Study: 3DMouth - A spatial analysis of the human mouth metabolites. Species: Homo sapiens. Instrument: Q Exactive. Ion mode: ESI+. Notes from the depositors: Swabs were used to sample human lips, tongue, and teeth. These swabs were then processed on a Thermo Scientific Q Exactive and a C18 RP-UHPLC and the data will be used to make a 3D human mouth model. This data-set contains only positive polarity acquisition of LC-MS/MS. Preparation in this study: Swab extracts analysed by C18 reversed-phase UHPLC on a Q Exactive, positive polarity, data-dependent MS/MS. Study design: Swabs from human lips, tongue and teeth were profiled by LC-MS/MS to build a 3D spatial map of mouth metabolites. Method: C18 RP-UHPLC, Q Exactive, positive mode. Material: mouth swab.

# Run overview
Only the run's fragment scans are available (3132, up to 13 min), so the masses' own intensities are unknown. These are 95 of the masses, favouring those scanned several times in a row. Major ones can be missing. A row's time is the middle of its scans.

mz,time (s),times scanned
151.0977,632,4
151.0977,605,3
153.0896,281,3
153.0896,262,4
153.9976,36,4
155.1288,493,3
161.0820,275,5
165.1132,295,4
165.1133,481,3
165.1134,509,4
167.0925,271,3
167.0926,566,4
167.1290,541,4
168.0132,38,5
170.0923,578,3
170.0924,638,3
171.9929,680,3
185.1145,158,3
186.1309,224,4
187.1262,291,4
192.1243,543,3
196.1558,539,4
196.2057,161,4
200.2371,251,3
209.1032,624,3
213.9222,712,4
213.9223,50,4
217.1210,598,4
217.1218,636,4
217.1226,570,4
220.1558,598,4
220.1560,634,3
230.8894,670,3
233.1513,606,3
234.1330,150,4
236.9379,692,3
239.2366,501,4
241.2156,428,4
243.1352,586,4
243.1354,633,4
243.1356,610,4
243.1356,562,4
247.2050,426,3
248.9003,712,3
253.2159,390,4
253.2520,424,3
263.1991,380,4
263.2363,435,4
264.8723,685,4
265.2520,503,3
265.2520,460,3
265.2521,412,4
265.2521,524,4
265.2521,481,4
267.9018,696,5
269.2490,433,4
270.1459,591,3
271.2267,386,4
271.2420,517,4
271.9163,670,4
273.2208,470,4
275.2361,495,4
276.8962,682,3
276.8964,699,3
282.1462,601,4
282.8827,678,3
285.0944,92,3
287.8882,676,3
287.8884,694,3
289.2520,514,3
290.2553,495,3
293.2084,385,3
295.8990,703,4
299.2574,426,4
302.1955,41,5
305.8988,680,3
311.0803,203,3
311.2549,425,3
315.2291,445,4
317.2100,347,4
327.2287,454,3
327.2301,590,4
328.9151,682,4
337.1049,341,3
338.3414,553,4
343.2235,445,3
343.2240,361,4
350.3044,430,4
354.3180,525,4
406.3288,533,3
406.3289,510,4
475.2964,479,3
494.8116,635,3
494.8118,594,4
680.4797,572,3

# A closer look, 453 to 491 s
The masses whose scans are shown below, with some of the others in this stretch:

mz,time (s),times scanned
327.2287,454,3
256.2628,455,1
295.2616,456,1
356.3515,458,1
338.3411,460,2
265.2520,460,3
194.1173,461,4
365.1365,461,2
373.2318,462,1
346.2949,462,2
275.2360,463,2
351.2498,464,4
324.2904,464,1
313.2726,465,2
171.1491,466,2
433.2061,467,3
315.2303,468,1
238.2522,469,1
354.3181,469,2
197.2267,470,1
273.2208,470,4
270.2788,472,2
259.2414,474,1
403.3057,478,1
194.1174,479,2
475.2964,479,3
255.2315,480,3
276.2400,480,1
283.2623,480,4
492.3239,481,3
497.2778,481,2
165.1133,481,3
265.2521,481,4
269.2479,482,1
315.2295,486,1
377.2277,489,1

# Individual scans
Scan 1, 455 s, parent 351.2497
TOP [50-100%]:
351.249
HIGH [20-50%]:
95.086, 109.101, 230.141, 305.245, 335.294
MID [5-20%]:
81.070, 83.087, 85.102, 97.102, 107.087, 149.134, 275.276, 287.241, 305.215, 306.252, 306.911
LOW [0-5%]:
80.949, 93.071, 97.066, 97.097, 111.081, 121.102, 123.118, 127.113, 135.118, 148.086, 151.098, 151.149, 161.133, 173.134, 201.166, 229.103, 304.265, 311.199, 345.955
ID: Small ions: 151.149 C11H19+, 135.118 C10H15+, 127.113 C8H15O+, 123.118 C9H15+, 121.102 C9H13+, 111.081 C7H11O+, 109.101 C8H13+, 107.087 C8H11+, 97.102 C7H13+, 97.066 C6H9O+, 95.086 C7H11+, 93.071 C7H9+, 85.102 C6H13+, 81.070 C6H9+. Formula: undetermined. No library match.

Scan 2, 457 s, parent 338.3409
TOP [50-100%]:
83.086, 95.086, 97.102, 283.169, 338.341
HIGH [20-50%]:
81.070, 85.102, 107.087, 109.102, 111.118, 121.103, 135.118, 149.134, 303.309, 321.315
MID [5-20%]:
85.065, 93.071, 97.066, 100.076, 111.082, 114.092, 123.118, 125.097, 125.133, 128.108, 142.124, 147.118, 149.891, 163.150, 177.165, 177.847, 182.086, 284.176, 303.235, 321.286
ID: Ion C22H44NO+, likely [M+H]+ of C22H43NO; structure open. Likely class: Fatty Acyls.
Annotated peaks:
81.070: C6H9+
83.086: C6H11+
85.065: C5H9O+
85.102: C6H13+
93.071: C7H9+
95.086: C7H11+
97.066: C6H9O+
97.102: C7H13+
100.076: C5H10NO+
107.087: C8H11+
109.102: C8H13+
111.082: C7H11O+
111.118: C8H15+
114.092: C6H12NO+
121.103: C9H13+
123.118: C9H15+
125.097: C8H13O+
125.133: C9H17+
128.108: C7H14NO+
135.118: C10H15+
142.124: C8H16NO+
147.118: C11H15+
149.134: C11H17+
177.165: C13H21+
338.341: C22H44NO+ (precursor)

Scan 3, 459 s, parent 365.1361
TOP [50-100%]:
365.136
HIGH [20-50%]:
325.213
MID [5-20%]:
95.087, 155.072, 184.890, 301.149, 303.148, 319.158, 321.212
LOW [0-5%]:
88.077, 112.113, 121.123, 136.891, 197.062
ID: Small ions: 112.113 C7H14N+, 88.077 C4H10NO+. Formula: undetermined. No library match.

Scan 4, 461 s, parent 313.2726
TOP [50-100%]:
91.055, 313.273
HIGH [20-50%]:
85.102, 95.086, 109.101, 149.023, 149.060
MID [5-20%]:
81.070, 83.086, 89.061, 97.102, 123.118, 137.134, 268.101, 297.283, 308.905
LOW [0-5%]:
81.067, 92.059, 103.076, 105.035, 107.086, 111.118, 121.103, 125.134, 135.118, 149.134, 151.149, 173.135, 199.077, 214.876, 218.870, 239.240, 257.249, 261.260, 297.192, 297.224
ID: Small ions: 111.118 C8H15+, 109.101 C8H13+, 107.086 C8H11+, 103.076 C5H11O2+, 97.102 C7H13+, 95.086 C7H11+, 91.055 C7H7+, 89.061 C4H9O2+, 85.102 C6H13+, 83.086 C6H11+, 81.070 C6H9+. Formula: undetermined. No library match.

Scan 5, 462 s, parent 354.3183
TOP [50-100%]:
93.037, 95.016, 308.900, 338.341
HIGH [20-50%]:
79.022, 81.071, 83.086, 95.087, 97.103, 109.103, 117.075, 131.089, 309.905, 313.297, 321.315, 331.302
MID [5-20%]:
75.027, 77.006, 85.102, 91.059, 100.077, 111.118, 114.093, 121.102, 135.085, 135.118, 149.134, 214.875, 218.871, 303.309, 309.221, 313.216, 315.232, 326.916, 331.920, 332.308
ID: Small ions: 149.134 C11H17+, 135.118 C10H15+, 121.102 C9H13+, 114.093 C6H12NO+, 100.077 C5H10NO+, 85.102 C6H13+, 83.086 C6H11+. Formula: undetermined. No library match.

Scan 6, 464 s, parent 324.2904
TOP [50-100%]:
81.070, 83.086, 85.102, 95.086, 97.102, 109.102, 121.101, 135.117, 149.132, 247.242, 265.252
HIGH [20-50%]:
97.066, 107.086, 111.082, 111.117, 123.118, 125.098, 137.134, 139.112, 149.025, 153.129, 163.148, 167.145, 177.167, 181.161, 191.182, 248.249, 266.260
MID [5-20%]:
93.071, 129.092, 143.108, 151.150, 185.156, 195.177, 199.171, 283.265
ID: Best ion formula, uncertain: C20H38NO2+.
Annotated peaks:
81.070: C6H9+
83.086: C6H11+
85.102: C6H13+
93.071: C7H9+
95.086: C7H11+
97.066: C6H9O+
97.102: C7H13+
107.086: C8H11+
109.102: C8H13+
111.082: C7H11O+
111.117: C8H15+
121.101: C9H13+
123.118: C9H15+
125.098: C8H13O+
129.092: C7H13O2+
135.117: C10H15+
137.134: C10H17+
139.112: C9H15O+
143.108: C8H15O2+
149.132: C11H17+
151.150: C11H19+
163.148: C12H19+
199.171: C12H23O2+
283.265: C18H35O2+

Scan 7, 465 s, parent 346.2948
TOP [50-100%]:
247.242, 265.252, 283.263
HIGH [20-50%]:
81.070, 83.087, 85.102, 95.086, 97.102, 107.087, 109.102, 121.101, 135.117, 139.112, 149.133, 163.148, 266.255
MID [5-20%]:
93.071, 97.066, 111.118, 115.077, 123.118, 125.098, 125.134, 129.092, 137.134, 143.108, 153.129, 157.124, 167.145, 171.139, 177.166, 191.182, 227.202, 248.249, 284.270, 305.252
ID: Ion C19H40NO4+, likely [M+NH4]+ of C19H36O4; structure open. Likely class: Fatty Acyls.
Annotated peaks:
81.070: C6H9+
83.087: C6H11+
85.102: C6H13+
93.071: C7H9+
95.086: C7H11+
97.066: C6H9O+
97.102: C7H13+
107.087: C8H11+
109.102: C8H13+
111.118: C8H15+
115.077: C6H11O2+
121.101: C9H13+
123.118: C9H15+
125.134: C9H17+
129.092: C7H13O2+
135.117: C10H15+
137.134: C10H17+
139.112: C9H15O+
143.108: C8H15O2+
149.133: C11H17+
157.124: C9H17O2+
171.139: C10H19O2+
227.202: C14H27O2+
247.242: C18H31+
283.263: C18H35O2+

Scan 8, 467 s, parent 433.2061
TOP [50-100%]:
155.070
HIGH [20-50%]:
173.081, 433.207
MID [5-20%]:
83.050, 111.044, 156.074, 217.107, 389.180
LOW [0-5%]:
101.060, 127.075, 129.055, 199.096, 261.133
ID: Tentatively 1,4,7,14,17,20-hexaoxacyclohexacosane-8,13,21,26-tetrone, O=C1CCCCC(=O)OCCOCCOC(=O)CCCCC(=O)OCCOCCO1 (C20H32O10, [M+H]+). Likely class: Carboxylic acids and derivatives.
Chance of each structure for C20H32O10 [M+H]+:
1,4,7,14,17,20-hexaoxacyclohexacosane-8,13,21,26-tetrone, O=C1CCCCC(=O)OCCOCCOC(=O)CCCCC(=O)OCCOCCO1: 0.67
other: 0.33
Annotated peaks:
83.050: C5H7O+
111.044: C6H7O2+
127.075: C7H11O2+
129.055: C6H9O3+
155.070: C8H11O3+
173.081: C8H13O4+
433.207: C20H33O10+ (precursor)

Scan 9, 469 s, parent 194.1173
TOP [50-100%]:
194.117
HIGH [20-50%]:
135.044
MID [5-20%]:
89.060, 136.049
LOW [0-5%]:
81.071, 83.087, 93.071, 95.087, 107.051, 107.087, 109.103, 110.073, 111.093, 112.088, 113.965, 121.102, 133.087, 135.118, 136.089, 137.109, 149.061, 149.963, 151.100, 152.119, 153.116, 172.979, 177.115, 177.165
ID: The ion is C11H16NO2+.
Annotated peaks:
95.087: C7H11+
107.051: C7H7O+
135.044: C8H7O2+
194.117: C11H16NO2+ (precursor)

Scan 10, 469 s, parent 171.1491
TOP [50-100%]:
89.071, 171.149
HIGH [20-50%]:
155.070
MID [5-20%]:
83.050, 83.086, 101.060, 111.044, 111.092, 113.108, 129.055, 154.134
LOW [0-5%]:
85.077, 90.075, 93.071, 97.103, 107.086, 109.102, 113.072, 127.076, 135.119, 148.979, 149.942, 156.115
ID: Ion C9H19N2O+, likely [M+H]+ of C9H18N2O; structure open.
Annotated peaks:
83.050: C5H7O+
83.086: C6H11+
85.077: C4H9N2+
89.071: C3H9N2O+
111.092: C6H11N2+
113.108: C6H13N2+
171.149: C9H19N2O+ (precursor)

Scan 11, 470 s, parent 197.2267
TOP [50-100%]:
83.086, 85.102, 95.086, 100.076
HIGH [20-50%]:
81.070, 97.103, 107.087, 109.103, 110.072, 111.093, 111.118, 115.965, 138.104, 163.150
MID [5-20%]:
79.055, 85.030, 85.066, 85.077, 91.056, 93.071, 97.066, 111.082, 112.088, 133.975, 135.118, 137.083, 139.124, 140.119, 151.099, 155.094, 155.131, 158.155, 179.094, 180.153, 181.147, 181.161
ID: Best ion formula, uncertain: C14H29+.

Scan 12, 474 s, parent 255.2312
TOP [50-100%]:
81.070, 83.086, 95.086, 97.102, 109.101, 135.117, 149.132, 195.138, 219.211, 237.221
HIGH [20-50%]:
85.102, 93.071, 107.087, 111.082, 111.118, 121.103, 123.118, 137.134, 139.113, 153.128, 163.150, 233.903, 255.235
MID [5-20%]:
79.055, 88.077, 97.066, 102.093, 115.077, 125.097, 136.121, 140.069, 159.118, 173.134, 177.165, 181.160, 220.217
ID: The ion is C16H31O2+. Likely class: Fatty Acyls.
Annotated peaks:
79.055: C6H7+
81.070: C6H9+
83.086: C6H11+
85.102: C6H13+
93.071: C7H9+
95.086: C7H11+
97.066: C6H9O+
97.102: C7H13+
107.087: C8H11+
109.101: C8H13+
111.082: C7H11O+
111.118: C8H15+
115.077: C6H11O2+
121.103: C9H13+
123.118: C9H15+
125.097: C8H13O+
135.117: C10H15+
137.134: C10H17+
153.128: C10H17O+
177.165: C13H21+
181.160: C12H21O+
219.211: C16H27+
255.235: C16H31O2+ (precursor)

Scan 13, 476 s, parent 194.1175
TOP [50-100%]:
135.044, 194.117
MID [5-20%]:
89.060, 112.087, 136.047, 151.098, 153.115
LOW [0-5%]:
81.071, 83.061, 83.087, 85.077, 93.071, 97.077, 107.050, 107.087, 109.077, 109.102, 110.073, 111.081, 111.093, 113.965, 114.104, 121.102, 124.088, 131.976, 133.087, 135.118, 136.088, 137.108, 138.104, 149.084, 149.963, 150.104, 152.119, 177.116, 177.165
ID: The ion is C11H16NO2+.
Annotated peaks:
83.087: C6H11+
107.050: C7H7O+
111.081: C7H11O+
135.044: C8H7O2+
194.117: C11H16NO2+ (precursor)

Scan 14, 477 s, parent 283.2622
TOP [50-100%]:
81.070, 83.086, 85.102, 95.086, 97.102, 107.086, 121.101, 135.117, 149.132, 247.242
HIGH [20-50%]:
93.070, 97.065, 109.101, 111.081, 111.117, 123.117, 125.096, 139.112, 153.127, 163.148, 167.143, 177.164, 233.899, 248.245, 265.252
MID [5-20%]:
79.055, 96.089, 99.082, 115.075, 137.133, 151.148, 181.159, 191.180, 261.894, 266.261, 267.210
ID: The ion is C18H35O2+.
Annotated peaks:
79.055: C6H7+
81.070: C6H9+
83.086: C6H11+
85.102: C6H13+
93.070: C7H9+
95.086: C7H11+
97.065: C6H9O+
97.102: C7H13+
99.082: C6H11O+
107.086: C8H11+
109.101: C8H13+
111.081: C7H11O+
111.117: C8H15+
115.075: C6H11O2+
121.101: C9H13+
123.117: C9H15+
125.096: C8H13O+
135.117: C10H15+
137.133: C10H17+
139.112: C9H15O+
149.132: C11H17+
151.148: C11H19+
153.127: C10H17O+
167.143: C11H19O+
181.159: C12H21O+

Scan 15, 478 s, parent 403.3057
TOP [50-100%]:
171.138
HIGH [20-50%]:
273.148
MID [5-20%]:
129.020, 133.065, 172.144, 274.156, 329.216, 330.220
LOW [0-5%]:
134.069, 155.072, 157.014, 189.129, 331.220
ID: Tentatively Span 40, CCCCCCCCCCCCCCCC(=O)OCC(O)C1OCC(O)C1O or a related isomer (C22H42O6, [M+H]+). Another ion of the same compound would help confirm this.
Annotated peaks:
129.020: C5H5O4+
133.065: C9H9O+
171.138: C10H19O2+

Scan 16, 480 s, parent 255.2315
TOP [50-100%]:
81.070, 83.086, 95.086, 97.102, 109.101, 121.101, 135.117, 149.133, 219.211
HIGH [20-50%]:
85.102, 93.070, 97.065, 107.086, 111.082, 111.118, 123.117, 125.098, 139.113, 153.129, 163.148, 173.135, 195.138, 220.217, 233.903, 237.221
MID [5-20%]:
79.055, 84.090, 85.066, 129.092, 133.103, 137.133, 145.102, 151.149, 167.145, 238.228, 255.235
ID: The ion is C16H31O2+. Likely class: Fatty Acyls.
Annotated peaks:
79.055: C6H7+
81.070: C6H9+
83.086: C6H11+
85.066: C5H9O+
85.102: C6H13+
93.070: C7H9+
95.086: C7H11+
97.065: C6H9O+
97.102: C7H13+
107.086: C8H11+
109.101: C8H13+
111.082: C7H11O+
111.118: C8H15+
121.101: C9H13+
123.117: C9H15+
129.092: C7H13O2+
133.103: C10H13+
135.117: C10H15+
137.133: C10H17+
139.113: C9H15O+
151.149: C11H19+
167.145: C11H19O+
255.235: C16H31O2+ (precursor)

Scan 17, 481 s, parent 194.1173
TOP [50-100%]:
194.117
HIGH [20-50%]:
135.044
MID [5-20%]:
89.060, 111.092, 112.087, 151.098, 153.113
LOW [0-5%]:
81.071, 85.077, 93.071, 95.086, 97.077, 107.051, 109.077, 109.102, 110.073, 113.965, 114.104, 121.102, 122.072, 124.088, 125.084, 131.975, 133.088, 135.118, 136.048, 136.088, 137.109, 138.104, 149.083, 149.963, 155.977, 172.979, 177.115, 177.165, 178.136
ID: The ion is C11H16NO2+.
Annotated peaks:
107.051: C7H7O+
109.102: C8H13+
135.044: C8H7O2+
194.117: C11H16NO2+ (precursor)

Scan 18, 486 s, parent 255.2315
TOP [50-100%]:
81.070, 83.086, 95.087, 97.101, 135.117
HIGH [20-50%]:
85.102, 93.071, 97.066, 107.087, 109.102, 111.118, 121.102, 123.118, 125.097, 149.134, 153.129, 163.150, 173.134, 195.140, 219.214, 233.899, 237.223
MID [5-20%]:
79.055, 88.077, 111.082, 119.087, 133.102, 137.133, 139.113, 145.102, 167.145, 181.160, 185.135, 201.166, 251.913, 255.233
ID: The ion is C16H31O2+. Likely class: Fatty Acyls.
Annotated peaks:
79.055: C6H7+
81.070: C6H9+
83.086: C6H11+
85.102: C6H13+
93.071: C7H9+
95.087: C7H11+
97.066: C6H9O+
97.101: C7H13+
107.087: C8H11+
109.102: C8H13+
111.082: C7H11O+
111.118: C8H15+
119.087: C9H11+
121.102: C9H13+
123.118: C9H15+
125.097: C8H13O+
133.102: C10H13+
135.117: C10H15+
137.133: C10H17+
139.113: C9H15O+
153.129: C10H17O+
181.160: C12H21O+
237.223: C16H29O+
255.233: C16H31O2+ (precursor)

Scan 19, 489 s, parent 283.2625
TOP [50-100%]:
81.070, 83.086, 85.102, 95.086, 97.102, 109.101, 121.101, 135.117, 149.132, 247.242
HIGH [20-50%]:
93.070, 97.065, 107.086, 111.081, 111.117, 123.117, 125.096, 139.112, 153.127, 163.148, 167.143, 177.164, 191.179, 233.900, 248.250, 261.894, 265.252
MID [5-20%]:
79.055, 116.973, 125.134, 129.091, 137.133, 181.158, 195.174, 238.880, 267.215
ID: The ion is C18H35O2+.
Annotated peaks:
79.055: C6H7+
81.070: C6H9+
83.086: C6H11+
85.102: C6H13+
93.070: C7H9+
95.086: C7H11+
97.065: C6H9O+
97.102: C7H13+
107.086: C8H11+
109.101: C8H13+
111.081: C7H11O+
111.117: C8H15+
121.101: C9H13+
123.117: C9H15+
125.096: C8H13O+
125.134: C9H17+
129.091: C7H13O2+
135.117: C10H15+
137.133: C10H17+
139.112: C9H15O+
149.132: C11H17+
153.127: C10H17O+
167.143: C11H19O+

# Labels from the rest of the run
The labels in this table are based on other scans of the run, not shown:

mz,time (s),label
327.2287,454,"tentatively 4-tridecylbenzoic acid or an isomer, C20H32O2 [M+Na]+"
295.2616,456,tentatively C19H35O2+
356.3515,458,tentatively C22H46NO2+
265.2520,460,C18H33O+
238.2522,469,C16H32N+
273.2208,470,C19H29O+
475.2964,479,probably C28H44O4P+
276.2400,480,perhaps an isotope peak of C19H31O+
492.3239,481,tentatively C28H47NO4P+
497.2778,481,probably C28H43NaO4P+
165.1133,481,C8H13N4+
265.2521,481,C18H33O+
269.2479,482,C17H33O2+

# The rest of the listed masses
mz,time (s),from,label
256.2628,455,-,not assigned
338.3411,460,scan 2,probably C22H43NO [M+H]+
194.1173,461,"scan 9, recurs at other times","C11H16NO2+ (perhaps background, or a peak's tail)"
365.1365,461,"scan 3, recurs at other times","not assigned (perhaps background, or a peak's tail)"
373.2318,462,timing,probably [M+2Na-H]+ of the molecule that gives 346.2949 (C19H36O4)
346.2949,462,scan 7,probably C19H36O4 [M+NH4]+
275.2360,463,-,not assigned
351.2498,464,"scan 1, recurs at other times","not assigned (perhaps background, or a peak's tail)"
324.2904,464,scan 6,tentatively C20H38NO2+
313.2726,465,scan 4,not assigned
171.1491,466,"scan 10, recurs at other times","probably C9H18N2O [M+H]+ (perhaps background, or a peak's tail)"
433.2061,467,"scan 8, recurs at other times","tentatively 1,4,7,14,17,20-hexaoxacyclohexacosane-8,13,21,26-tetrone, C20H32O10 [M+H]+, usually a lab contaminant (perhaps background, or a peak's tail)"
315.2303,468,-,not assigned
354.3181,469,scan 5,not assigned
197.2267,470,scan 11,tentatively C14H29+
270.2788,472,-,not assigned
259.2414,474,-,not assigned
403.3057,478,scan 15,"tentatively Span 40 or an isomer, C22H42O6 [M+H]+, usually a lab contaminant"
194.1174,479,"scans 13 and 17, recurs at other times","C11H16NO2+ (perhaps background, or a peak's tail)"
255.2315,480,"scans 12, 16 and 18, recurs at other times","C16H31O2+ (perhaps background, or a peak's tail)"
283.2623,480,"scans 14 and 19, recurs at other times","C18H35O2+ (perhaps background, or a peak's tail)"
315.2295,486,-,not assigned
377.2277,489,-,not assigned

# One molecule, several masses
- At 462 s, 2 masses probably come from one molecule, C19H36O4: 346.2949 [M+NH4]+ and 373.2318 [M+2Na-H]+.